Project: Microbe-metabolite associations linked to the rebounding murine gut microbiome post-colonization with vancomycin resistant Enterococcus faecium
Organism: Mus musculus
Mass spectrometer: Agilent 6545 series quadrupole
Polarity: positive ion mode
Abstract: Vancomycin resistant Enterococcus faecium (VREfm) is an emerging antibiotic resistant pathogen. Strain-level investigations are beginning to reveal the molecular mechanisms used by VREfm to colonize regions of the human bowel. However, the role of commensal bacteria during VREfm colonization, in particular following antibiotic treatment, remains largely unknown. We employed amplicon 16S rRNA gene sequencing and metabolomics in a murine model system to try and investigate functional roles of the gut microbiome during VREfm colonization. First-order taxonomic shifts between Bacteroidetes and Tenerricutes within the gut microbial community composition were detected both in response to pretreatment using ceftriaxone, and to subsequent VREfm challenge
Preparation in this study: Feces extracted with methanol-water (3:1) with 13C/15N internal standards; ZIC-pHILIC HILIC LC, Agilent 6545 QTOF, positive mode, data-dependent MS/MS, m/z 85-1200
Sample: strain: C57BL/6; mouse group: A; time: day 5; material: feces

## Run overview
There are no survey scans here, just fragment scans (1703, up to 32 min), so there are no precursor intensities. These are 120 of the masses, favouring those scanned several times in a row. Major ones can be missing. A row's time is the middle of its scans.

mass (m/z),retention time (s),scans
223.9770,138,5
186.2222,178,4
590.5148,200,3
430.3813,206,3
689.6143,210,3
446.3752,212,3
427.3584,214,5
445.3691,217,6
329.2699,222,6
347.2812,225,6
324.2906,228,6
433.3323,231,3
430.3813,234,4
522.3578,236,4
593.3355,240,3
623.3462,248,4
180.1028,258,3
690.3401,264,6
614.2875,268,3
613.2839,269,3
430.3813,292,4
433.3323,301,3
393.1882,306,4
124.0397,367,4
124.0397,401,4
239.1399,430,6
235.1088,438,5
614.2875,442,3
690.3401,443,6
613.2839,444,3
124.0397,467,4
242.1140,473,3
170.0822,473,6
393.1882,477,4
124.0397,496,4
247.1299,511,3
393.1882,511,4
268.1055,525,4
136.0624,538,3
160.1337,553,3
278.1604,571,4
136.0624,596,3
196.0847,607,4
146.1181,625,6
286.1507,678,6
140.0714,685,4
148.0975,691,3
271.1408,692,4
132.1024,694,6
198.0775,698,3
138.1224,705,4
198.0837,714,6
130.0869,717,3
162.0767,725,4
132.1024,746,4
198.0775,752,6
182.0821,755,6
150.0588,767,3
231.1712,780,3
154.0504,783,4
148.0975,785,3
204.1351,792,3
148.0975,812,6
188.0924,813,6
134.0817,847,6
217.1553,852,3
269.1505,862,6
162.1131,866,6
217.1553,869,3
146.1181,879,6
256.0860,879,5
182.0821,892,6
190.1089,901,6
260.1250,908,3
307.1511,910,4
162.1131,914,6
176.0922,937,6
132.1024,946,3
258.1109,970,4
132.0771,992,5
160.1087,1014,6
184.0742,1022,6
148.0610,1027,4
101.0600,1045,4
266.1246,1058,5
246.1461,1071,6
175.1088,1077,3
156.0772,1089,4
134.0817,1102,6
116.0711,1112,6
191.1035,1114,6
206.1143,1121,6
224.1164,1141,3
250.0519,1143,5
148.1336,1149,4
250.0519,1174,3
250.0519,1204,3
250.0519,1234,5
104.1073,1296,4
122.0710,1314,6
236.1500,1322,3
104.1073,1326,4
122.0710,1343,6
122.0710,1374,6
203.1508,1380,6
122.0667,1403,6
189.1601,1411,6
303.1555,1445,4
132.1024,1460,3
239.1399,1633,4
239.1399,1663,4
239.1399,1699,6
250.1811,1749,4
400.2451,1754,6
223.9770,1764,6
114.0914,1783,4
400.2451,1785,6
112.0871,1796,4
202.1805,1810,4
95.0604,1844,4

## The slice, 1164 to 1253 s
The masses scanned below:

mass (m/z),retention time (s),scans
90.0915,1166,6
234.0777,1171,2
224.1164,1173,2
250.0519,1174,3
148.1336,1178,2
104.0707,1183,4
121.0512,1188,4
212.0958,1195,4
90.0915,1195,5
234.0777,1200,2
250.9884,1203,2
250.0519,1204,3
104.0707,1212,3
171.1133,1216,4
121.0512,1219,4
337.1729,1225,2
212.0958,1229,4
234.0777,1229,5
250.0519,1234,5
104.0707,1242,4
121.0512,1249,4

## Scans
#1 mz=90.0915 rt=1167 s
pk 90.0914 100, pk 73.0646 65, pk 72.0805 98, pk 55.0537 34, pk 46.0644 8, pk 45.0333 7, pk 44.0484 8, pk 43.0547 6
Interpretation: The ion is C4H12NO+. Class: Organonitrogen compounds. Possibly formed in the source.
Annotated peaks:
  90.0914 C4H12NO+ (precursor)
  73.0646 C4H9O+ (loss of NH3)
  72.0805 C4H10N+ (loss of H2O)
  55.0537 C4H7+ (loss of H2O + NH3)
  46.0644 C2H8N+ (loss of C2H4O)
  45.0333 C2H5O+ (loss of C2H7N)
  43.0547 C3H7+ (loss of CH5NO)

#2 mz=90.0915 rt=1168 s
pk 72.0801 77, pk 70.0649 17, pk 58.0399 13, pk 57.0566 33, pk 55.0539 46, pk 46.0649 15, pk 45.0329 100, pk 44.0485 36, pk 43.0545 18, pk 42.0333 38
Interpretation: The ion is C4H12NO+. Possibly formed in the source.
Annotated peaks:
  72.0801 C4H10N+ (loss of H2O)
  55.0539 C4H7+ (loss of H2O + NH3)
  46.0649 C2H8N+ (loss of C2H4O)
  45.0329 C2H5O+ (loss of C2H7N)
  44.0485 C2H6N+ (loss of C2H6O)
  43.0545 C3H7+ (loss of CH5NO)
  42.0333 C2H4N+

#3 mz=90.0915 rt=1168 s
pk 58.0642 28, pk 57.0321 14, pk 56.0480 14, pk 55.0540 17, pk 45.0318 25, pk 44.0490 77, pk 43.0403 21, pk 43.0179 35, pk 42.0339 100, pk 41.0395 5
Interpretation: The ion is C4H12NO+. Class: Organonitrogen compounds. Possibly formed in the source.
Annotated peaks:
  58.0642 C3H8N+ (loss of CH4O)
  55.0540 C4H7+ (loss of H2O + NH3)
  44.0490 C2H6N+ (loss of C2H6O)
  43.0179 C2H3O+
  42.0339 C2H4N+
  41.0395 C3H5+

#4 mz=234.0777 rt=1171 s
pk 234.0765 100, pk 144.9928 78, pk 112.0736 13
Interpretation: Likely formula C7H17NO4S ([M+Na]+, ion C7H17NNaO4S+). Class: Organic sulfonic acids and derivatives.
Annotated peaks:
  234.0765 C7H17NNaO4S+ (precursor)
  144.9928 C3H6NaO3S+ (loss of C4H11NO)
  112.0736 C4H11NNaO+ (loss of C3H6O3S)
Candidates for C7H17NO4S [M+Na]+, with the chance of each:
  C[N+](C)(CCO)CCCS(=O)(=O)[O-] (50%)
  none of these (50%)

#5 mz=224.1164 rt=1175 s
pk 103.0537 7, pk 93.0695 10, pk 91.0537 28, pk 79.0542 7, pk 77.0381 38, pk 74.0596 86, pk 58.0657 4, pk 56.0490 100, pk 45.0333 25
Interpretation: By mass alone: 103.0537 C8H7+, 93.0695 C7H9+, 91.0537 C7H7+, 79.0542 C6H7+, 77.0381 C6H5+, 74.0596 C3H8NO+, 56.0490 C3H6N+, 45.0333 C2H5O+. Possible markers: 91.0537 (benzyl or tropylium). No formula scored well. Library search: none.

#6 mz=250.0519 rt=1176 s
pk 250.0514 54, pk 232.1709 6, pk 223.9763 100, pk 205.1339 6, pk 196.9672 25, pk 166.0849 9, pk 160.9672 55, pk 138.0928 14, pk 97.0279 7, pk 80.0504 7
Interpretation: Likely inorganic or metal-containing ion. A better scan would help confirm this.

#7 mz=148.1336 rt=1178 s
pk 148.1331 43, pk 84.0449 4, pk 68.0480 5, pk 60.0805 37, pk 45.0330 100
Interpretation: [M]+ of C7H18NO2; best candidate, uncertain: 2-(2-hydroxyethoxy)ethyl-trimethylazanium, C[N+](C)(C)CCOCCO.
Annotated peaks:
  148.1331 C7H18NO2+ (precursor)
  60.0805 C3H10N+ (loss of C4H8O2)
  45.0330 C2H5O+ (loss of C5H13NO)
Candidates for C7H18NO2 [M]+, with the chance of each:
  2-(2-hydroxyethoxy)ethyl-trimethylazanium, C[N+](C)(C)CCOCCO (67%)
  none of these (33%)

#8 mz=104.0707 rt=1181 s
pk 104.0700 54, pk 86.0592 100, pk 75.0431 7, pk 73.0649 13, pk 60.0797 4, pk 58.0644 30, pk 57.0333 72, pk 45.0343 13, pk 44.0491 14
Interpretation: Tentatively 3-aminoisobutanoic acid, CC(CN)C(=O)O or a related isomer (C4H9NO2, [M+H]+).
Annotated peaks:
  104.0700 C4H10NO2+ (precursor)
  86.0592 C4H8NO+ (loss of H2O)
  75.0431 C3H7O2+ (loss of CH3N)
  58.0644 C3H8N+ (loss of CH2O2)
  57.0333 C3H5O+ (loss of CH5NO)
  45.0343 C2H5O+ (loss of C2H5NO)
  44.0491 C2H6N+ (loss of C2H4O2)
Candidates for C4H9NO2 [M+H]+, with the chance of each:
  3-aminoisobutanoic acid, CC(CN)C(=O)O (39%)
  none of these (61%)

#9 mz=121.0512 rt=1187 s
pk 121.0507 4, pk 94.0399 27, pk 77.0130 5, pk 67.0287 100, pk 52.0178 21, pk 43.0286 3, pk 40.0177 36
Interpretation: Level 2: Purine | C5H4N4 | [M+H]+ | c1ncc2nc[nH]c2n1.
Annotated peaks:
  121.0507 C5H5N4+ (precursor)
  94.0399 C4H4N3+ (loss of HCN)
  67.0287 C3H3N2+ (loss of C2H2N2)
  52.0178 C3H2N+ (loss of C2H3N3)
  40.0177 C2H2N+ (loss of C3H3N3)

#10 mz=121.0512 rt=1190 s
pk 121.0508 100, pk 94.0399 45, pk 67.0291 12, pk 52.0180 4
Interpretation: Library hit: Purine; C5H4N4; [M+H]+; c1ncc2nc[nH]c2n1.
Annotated peaks:
  121.0508 C5H5N4+ (precursor)
  94.0399 C4H4N3+ (loss of HCN)
  67.0291 C3H3N2+ (loss of C2H2N2)
  52.0180 C3H2N+ (loss of C2H3N3)

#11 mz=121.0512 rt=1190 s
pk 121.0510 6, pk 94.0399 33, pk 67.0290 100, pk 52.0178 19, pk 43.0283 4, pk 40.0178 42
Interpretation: Putatively Purine (C5H4N4, [M+H]+): c1ncc2nc[nH]c2n1.
Annotated peaks:
  121.0510 C5H5N4+ (precursor)
  94.0399 C4H4N3+ (loss of HCN)
  67.0290 C3H3N2+ (loss of C2H2N2)
  52.0178 C3H2N+ (loss of C2H3N3)
  40.0178 C2H2N+ (loss of C3H3N3)

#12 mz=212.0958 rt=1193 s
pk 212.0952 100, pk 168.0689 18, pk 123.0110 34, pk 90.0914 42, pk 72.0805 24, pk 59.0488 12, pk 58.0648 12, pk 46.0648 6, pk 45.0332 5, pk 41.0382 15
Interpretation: The ion is C7H18NO4S+. Class: Organic sulfonic acids and derivatives.
Annotated peaks:
  212.0952 C7H18NO4S+ (precursor)
  168.0689 C5H14NO3S+ (loss of C2H4O)
  123.0110 C3H7O3S+ (loss of C4H11NO)
  90.0914 C4H12NO+ (loss of C3H6O3S)
  72.0805 C4H10N+ (loss of C3H8O4S)
  59.0488 C3H7O+ (loss of C4H11NO3S)
  58.0648 C3H8N+ (loss of C4H10O4S)
  46.0648 C2H8N+ (loss of C5H10O4S)
  45.0332 C2H5O+ (loss of C5H13NO3S)
  41.0382 C3H5+

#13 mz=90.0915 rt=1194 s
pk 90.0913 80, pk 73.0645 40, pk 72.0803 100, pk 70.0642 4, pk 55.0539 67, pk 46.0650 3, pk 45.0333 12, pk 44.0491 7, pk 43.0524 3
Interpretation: The ion is C4H12NO+. Class: Organonitrogen compounds. Possibly formed in the source.
Annotated peaks:
  90.0913 C4H12NO+ (precursor)
  73.0645 C4H9O+ (loss of NH3)
  72.0803 C4H10N+ (loss of H2O)
  55.0539 C4H7+ (loss of H2O + NH3)
  45.0333 C2H5O+ (loss of C2H7N)
  44.0491 C2H6N+ (loss of C2H6O)

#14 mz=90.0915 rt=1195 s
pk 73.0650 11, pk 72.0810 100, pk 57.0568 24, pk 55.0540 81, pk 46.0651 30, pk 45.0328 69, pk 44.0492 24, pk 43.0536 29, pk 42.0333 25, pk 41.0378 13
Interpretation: The ion is C4H12NO+. Possibly formed in the source.
Annotated peaks:
  73.0650 C4H9O+ (loss of NH3)
  72.0810 C4H10N+ (loss of H2O)
  55.0540 C4H7+ (loss of H2O + NH3)
  46.0651 C2H8N+ (loss of C2H4O)
  45.0328 C2H5O+ (loss of C2H7N)
  44.0492 C2H6N+ (loss of C2H6O)
  43.0536 C3H7+ (loss of CH5NO)
  42.0333 C2H4N+
  41.0378 C3H5+

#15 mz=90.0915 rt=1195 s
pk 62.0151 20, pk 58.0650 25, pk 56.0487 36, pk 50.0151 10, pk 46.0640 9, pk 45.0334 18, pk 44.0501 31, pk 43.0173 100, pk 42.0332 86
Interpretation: The ion is C4H12NO+. Possibly formed in the source.
Annotated peaks:
  58.0650 C3H8N+ (loss of CH4O)
  56.0487 C3H6N+
  45.0334 C2H5O+ (loss of C2H7N)
  44.0501 C2H6N+ (loss of C2H6O)
  43.0173 C2H3O+
  42.0332 C2H4N+

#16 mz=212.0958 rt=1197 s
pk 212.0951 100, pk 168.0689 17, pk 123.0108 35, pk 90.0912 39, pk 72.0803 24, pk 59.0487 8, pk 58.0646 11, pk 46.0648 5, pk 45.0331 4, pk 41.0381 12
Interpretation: The ion is C7H18NO4S+. Class: Organic sulfonic acids and derivatives.
Annotated peaks:
  212.0951 C7H18NO4S+ (precursor)
  168.0689 C5H14NO3S+ (loss of C2H4O)
  123.0108 C3H7O3S+ (loss of C4H11NO)
  90.0912 C4H12NO+ (loss of C3H6O3S)
  72.0803 C4H10N+ (loss of C3H8O4S)
  59.0487 C3H7O+ (loss of C4H11NO3S)
  58.0646 C3H8N+ (loss of C4H10O4S)
  46.0648 C2H8N+ (loss of C5H10O4S)
  45.0331 C2H5O+ (loss of C5H13NO3S)
  41.0381 C3H5+

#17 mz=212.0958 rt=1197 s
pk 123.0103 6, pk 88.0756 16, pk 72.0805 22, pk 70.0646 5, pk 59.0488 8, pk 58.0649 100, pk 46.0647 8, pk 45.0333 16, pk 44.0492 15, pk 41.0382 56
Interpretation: Likely C[N+](C)(CCO)CCCS(=O)(=O)[O-] (C7H18NO4S, [M]+). Class: Organic sulfonic acids and derivatives.
Annotated peaks:
  123.0103 C3H7O3S+ (loss of C4H11NO)
  88.0756 C4H10NO+ (loss of C3H8O3S)
  72.0805 C4H10N+ (loss of C3H8O4S)
  70.0646 C4H8N+
  59.0488 C3H7O+ (loss of C4H11NO3S)
  58.0649 C3H8N+ dimethyliminium
  46.0647 C2H8N+ (loss of C5H10O4S)
  45.0333 C2H5O+ (loss of C5H13NO3S)
  44.0492 C2H6N+ (loss of C5H12O4S)
  41.0382 C3H5+
Candidates for C7H17NO4S [M]+, with the chance of each:
  C[N+](C)(CCO)CCCS(=O)(=O)[O-] (81%)
  none of these (19%)

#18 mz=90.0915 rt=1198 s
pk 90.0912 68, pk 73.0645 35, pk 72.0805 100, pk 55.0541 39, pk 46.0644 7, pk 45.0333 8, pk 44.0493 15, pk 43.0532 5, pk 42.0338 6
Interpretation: The ion is C4H12NO+. Possibly formed in the source.
Annotated peaks:
  90.0912 C4H12NO+ (precursor)
  73.0645 C4H9O+ (loss of NH3)
  72.0805 C4H10N+ (loss of H2O)
  55.0541 C4H7+ (loss of H2O + NH3)
  46.0644 C2H8N+ (loss of C2H4O)
  45.0333 C2H5O+ (loss of C2H7N)
  44.0493 C2H6N+ (loss of C2H6O)
  43.0532 C3H7+ (loss of CH5NO)
  42.0338 C2H4N+

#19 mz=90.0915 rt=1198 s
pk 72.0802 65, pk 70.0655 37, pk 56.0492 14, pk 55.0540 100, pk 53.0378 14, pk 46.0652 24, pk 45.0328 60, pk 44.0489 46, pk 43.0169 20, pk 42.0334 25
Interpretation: The ion is C4H12NO+. Possibly formed in the source.
Annotated peaks:
  72.0802 C4H10N+ (loss of H2O)
  56.0492 C3H6N+
  55.0540 C4H7+ (loss of H2O + NH3)
  46.0652 C2H8N+ (loss of C2H4O)
  45.0328 C2H5O+ (loss of C2H7N)
  44.0489 C2H6N+ (loss of C2H6O)
  43.0169 C2H3O+
  42.0334 C2H4N+

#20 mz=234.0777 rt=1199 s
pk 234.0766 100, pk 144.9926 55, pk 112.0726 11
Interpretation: Likely formula C7H17NO4S ([M+Na]+, ion C7H17NNaO4S+).
Annotated peaks:
  234.0766 C7H17NNaO4S+ (precursor)
  144.9926 C3H6NaO3S+ (loss of C4H11NO)
  112.0726 C4H11NNaO+ (loss of C3H6O3S)
Candidates for C7H17NO4S [M+Na]+, with the chance of each:
  C[N+](C)(CCO)CCCS(=O)(=O)[O-] (50%)
  none of these (50%)

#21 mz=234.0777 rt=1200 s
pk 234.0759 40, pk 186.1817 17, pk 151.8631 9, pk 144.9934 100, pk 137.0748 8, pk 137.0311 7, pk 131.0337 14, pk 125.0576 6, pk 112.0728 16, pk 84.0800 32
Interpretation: Likely formula C7H17NO4S ([M+Na]+, ion C7H17NNaO4S+).
Annotated peaks:
  234.0759 C7H17NNaO4S+ (precursor)
  144.9934 C3H6NaO3S+ (loss of C4H11NO)
  125.0576 C5H10NaO2+ (loss of C2H7NO2S)
  112.0728 C4H11NNaO+ (loss of C3H6O3S)
  84.0800 C5H10N+
Candidates for C7H17NO4S [M+Na]+, with the chance of each:
  C[N+](C)(CCO)CCCS(=O)(=O)[O-] (26%)
  none of these (74%)

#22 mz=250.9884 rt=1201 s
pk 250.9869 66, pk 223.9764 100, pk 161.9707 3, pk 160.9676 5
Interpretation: Likely inorganic or metal-containing ion.

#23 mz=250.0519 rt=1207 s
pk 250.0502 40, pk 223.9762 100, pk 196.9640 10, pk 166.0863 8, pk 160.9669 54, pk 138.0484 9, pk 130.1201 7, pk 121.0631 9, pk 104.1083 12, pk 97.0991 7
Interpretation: Likely inorganic or metal-containing ion. A better scan would help confirm this.

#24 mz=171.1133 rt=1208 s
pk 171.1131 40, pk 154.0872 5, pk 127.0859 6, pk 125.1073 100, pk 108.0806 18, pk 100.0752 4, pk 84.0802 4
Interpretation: Likely formula C8H14N2O2 ([M+H]+, ion C8H15N2O2+).
Annotated peaks:
  171.1131 C8H15N2O2+ (precursor)
  127.0859 C6H11N2O+ (loss of C2H4O)
  125.1073 C7H13N2+ (loss of CH2O2)
  108.0806 C7H10N+ (loss of CH5NO2)

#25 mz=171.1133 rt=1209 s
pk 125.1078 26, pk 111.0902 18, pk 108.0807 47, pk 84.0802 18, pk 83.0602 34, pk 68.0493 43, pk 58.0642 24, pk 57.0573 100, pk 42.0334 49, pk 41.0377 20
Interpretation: The ion is C8H15N2O2+.
Annotated peaks:
  125.1078 C7H13N2+ (loss of CH2O2)
  108.0807 C7H10N+ (loss of CH5NO2)
  84.0802 C5H10N+ (loss of C3H5NO2)
  83.0602 C4H7N2+ (loss of C4H8O2)
  68.0493 C4H6N+ (loss of C4H9NO2)
  58.0642 C3H8N+ (loss of C5H7NO2)
  42.0334 C2H4N+ (loss of C6H11NO2)
  41.0377 C3H5+ (loss of C5H10N2O2)

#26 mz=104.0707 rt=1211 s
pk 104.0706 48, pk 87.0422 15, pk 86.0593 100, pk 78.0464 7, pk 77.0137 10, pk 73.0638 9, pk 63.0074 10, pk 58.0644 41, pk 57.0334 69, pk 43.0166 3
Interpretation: Tentatively 3-aminoisobutanoic acid, CC(CN)C(=O)O or a related isomer (C4H9NO2, [M+H]+).
Annotated peaks:
  104.0706 C4H10NO2+ (precursor)
  86.0593 C4H8NO+ (loss of H2O)
  58.0644 C3H8N+ (loss of CH2O2)
  57.0334 C3H5O+ (loss of CH5NO)
Candidates for C4H9NO2 [M+H]+, with the chance of each:
  3-aminoisobutanoic acid, CC(CN)C(=O)O (39%)
  none of these (61%)

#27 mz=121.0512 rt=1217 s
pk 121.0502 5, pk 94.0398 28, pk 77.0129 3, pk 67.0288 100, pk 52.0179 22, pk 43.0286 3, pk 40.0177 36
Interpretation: [M+H]+ of Purine (C5H4N4); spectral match. c1ncc2nc[nH]c2n1.
Annotated peaks:
  121.0502 C5H5N4+ (precursor)
  94.0398 C4H4N3+ (loss of HCN)
  67.0288 C3H3N2+ (loss of C2H2N2)
  52.0179 C3H2N+ (loss of C2H3N3)
  40.0177 C2H2N+ (loss of C3H3N3)

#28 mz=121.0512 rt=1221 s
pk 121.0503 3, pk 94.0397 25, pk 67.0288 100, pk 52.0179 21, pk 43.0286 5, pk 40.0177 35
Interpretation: Level 2: Purine | C5H4N4 | [M+H]+ | c1ncc2nc[nH]c2n1.
Annotated peaks:
  121.0503 C5H5N4+ (precursor)
  94.0397 C4H4N3+ (loss of HCN)
  67.0288 C3H3N2+ (loss of C2H2N2)
  52.0179 C3H2N+ (loss of C2H3N3)
  40.0177 C2H2N+ (loss of C3H3N3)

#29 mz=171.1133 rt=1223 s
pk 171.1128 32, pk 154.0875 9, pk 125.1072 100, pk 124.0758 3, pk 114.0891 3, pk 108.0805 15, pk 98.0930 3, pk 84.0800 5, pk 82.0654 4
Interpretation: Likely formula C8H14N2O2 ([M+H]+, ion C8H15N2O2+). Class: Carboxylic acids and derivatives.
Annotated peaks:
  171.1128 C8H15N2O2+ (precursor)
  125.1072 C7H13N2+ (loss of CH2O2)
  108.0805 C7H10N+ (loss of CH5NO2)
  84.0800 C5H10N+ (loss of C3H5NO2)
  82.0654 C5H8N+ (loss of C3H7NO2)

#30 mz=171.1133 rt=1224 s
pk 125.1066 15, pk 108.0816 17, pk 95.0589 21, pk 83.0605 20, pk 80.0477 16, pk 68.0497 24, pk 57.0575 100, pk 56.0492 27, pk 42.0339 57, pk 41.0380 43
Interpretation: Likely formula C8H14N2O2 ([M+H]+, ion C8H15N2O2+).
Annotated peaks:
  125.1066 C7H13N2+ (loss of CH2O2)
  108.0816 C7H10N+ (loss of CH5NO2)
  83.0605 C4H7N2+ (loss of C4H8O2)
  68.0497 C4H6N+ (loss of C4H9NO2)
  56.0492 C3H6N+ (loss of C5H9NO2)
  42.0339 C2H4N+ (loss of C6H11NO2)
  41.0380 C3H5+ (loss of C5H10N2O2)

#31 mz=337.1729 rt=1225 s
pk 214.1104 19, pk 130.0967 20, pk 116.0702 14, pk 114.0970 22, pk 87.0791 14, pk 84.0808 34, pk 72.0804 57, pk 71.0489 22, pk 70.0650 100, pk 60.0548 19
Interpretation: Likely formula C12H24N4O7 ([M+H]+, ion C12H25N4O7+). A better scan would help confirm this.
Annotated peaks:
  130.0967 C5H12N3O+
  116.0702 C5H10NO2+
  84.0808 C5H10N+
  72.0804 C4H10N+
  71.0489 C4H7O+
  70.0650 C4H8N+
Candidates for C12H24N4O7 [M+H]+, with the chance of each:
  N2-Fructopyranosylarginine, N=C(N)NCCCC(NCC1(O)OCC(O)C(O)C1O)C(=O)O (20%)
  NC(N)=NCCCC(NCC(=O)C(O)C(O)C(O)CO)C(=O)O (8%)
  NC(N)=NCCCC(NC1C(O)OC(CO)C(O)C1O)C(=O)O (4%)
  none of these (68%)

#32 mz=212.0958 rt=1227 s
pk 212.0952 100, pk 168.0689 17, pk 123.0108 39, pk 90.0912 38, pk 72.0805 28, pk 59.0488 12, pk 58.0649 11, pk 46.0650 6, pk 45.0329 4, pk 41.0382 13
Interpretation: The ion is C7H18NO4S+.
Annotated peaks:
  212.0952 C7H18NO4S+ (precursor)
  168.0689 C5H14NO3S+ (loss of C2H4O)
  123.0108 C3H7O3S+ (loss of C4H11NO)
  90.0912 C4H12NO+ (loss of C3H6O3S)
  72.0805 C4H10N+ (loss of C3H8O4S)
  59.0488 C3H7O+ (loss of C4H11NO3S)
  58.0649 C3H8N+ (loss of C4H10O4S)
  46.0650 C2H8N+ (loss of C5H10O4S)
  45.0329 C2H5O+ (loss of C5H13NO3S)
  41.0382 C3H5+

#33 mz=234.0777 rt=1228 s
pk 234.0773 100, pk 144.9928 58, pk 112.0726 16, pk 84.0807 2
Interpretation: Likely formula C7H17NO4S ([M+Na]+, ion C7H17NNaO4S+). Class: Organic sulfonic acids and derivatives.
Annotated peaks:
  234.0773 C7H17NNaO4S+ (precursor)
  144.9928 C3H6NaO3S+ (loss of C4H11NO)
  112.0726 C4H11NNaO+ (loss of C3H6O3S)
Candidates for C7H17NO4S [M+Na]+, with the chance of each:
  C[N+](C)(CCO)CCCS(=O)(=O)[O-] (51%)
  none of these (49%)

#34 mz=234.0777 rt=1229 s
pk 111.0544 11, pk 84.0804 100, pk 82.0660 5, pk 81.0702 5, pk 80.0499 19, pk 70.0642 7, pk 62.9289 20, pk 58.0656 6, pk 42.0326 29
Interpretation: The ion is C7H17NNaO4S+. Another ion of the same compound would help confirm this.
Annotated peaks:
  84.0804 C5H10N+
  81.0702 C6H9+
  80.0499 C5H6N+
  70.0642 C4H8N+
  58.0656 C3H8N+ (loss of C4H9NaO4S)

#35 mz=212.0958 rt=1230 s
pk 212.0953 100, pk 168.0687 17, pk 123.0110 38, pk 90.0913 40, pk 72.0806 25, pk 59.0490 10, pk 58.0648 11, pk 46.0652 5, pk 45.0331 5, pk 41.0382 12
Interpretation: The ion is C7H18NO4S+.
Annotated peaks:
  212.0953 C7H18NO4S+ (precursor)
  168.0687 C5H14NO3S+ (loss of C2H4O)
  123.0110 C3H7O3S+ (loss of C4H11NO)
  90.0913 C4H12NO+ (loss of C3H6O3S)
  72.0806 C4H10N+ (loss of C3H8O4S)
  59.0490 C3H7O+ (loss of C4H11NO3S)
  58.0648 C3H8N+ (loss of C4H10O4S)
  46.0652 C2H8N+ (loss of C5H10O4S)
  45.0331 C2H5O+ (loss of C5H13NO3S)
  41.0382 C3H5+

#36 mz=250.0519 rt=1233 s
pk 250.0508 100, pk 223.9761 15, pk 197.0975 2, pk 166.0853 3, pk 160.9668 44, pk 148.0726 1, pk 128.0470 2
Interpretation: The ion is C7H17KNO4S+. Another ion of the same compound would help confirm this.
Annotated peaks:
  250.0508 C7H17KNO4S+ (precursor)
  160.9668 C3H6KO3S+ (loss of C4H11NO)
  128.0470 C4H11KNO+ (loss of C3H6O3S)

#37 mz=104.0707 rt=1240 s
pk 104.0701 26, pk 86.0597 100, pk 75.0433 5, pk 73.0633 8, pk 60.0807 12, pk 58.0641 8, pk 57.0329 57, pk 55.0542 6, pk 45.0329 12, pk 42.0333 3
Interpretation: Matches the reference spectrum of 3-aminoisobutanoic acid. Formula C4H9NO2, ion [M+H]+, structure CC(CN)C(=O)O.
Annotated peaks:
  104.0701 C4H10NO2+ (precursor)
  86.0597 C4H8NO+ (loss of H2O)
  75.0433 C3H7O2+ (loss of CH3N)
  57.0329 C3H5O+ (loss of CH5NO)

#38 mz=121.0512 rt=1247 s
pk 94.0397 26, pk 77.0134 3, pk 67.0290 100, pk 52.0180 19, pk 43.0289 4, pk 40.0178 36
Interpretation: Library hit: Purine; C5H4N4; [M+H]+; c1ncc2nc[nH]c2n1.
Annotated peaks:
  94.0397 C4H4N3+ (loss of HCN)
  67.0290 C3H3N2+ (loss of C2H2N2)
  52.0180 C3H2N+ (loss of C2H3N3)
  40.0178 C2H2N+ (loss of C3H3N3)

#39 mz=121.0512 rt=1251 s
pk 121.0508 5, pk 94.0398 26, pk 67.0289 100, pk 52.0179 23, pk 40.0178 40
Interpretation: Purine, C5H4N4, [M+H]+, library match (level 2). SMILES c1ncc2nc[nH]c2n1.
Annotated peaks:
  121.0508 C5H5N4+ (precursor)
  94.0398 C4H4N3+ (loss of HCN)
  67.0289 C3H3N2+ (loss of C2H2N2)
  52.0179 C3H2N+ (loss of C2H3N3)
  40.0178 C2H2N+ (loss of C3H3N3)

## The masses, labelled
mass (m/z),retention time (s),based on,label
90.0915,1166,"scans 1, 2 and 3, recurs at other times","C4H12NO+ (perhaps background, or a peak's tail)"
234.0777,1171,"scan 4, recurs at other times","probably C7H17NO4S [M+Na]+ (perhaps background, or a peak's tail)"
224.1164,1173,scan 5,unassigned
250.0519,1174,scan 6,probably an inorganic or metal-containing ion
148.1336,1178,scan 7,"tentatively 2-(2-hydroxyethoxy)ethyl-trimethylazanium, C7H18NO2 [M]+"
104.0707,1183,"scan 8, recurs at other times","tentatively 3-aminoisobutanoic acid or an isomer, C4H9NO2 [M+H]+ (perhaps background, or a peak's tail)"
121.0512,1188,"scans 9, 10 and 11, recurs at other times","putatively Purine, C5H4N4 [M+H]+ (perhaps background, or a peak's tail)"
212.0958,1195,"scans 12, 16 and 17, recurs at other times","likely C[N+](C)(CCO)CCCS(=O)(=O)[O-], C7H18NO4S [M]+, usually a lab contaminant (perhaps background, or a peak's tail)"
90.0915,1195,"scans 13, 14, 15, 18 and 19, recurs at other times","C4H12NO+ (perhaps background, or a peak's tail)"
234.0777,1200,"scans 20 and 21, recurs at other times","probably C7H17NO4S [M+Na]+ (perhaps background, or a peak's tail)"
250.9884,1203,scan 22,probably an inorganic or metal-containing ion
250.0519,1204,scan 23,probably an inorganic or metal-containing ion
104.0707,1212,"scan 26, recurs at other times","tentatively 3-aminoisobutanoic acid or an isomer, C4H9NO2 [M+H]+ (perhaps background, or a peak's tail)"
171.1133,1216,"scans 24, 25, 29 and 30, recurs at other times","probably C8H14N2O2 [M+H]+ (perhaps background, or a peak's tail)"
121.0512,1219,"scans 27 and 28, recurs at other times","putatively Purine, C5H4N4 [M+H]+ (perhaps background, or a peak's tail)"
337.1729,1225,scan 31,probably C12H24N4O7 [M+H]+
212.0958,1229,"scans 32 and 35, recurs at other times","C7H18NO4S+ (perhaps background, or a peak's tail)"
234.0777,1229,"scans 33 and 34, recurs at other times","probably C7H17NO4S [M+Na]+ (perhaps background, or a peak's tail)"
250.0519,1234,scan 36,probably C7H17KNO4S+
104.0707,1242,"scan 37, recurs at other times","putatively 3-aminoisobutanoic acid, C4H9NO2 [M+H]+ (perhaps background, or a peak's tail)"
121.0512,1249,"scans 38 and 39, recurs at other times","putatively Purine, C5H4N4 [M+H]+ (perhaps background, or a peak's tail)"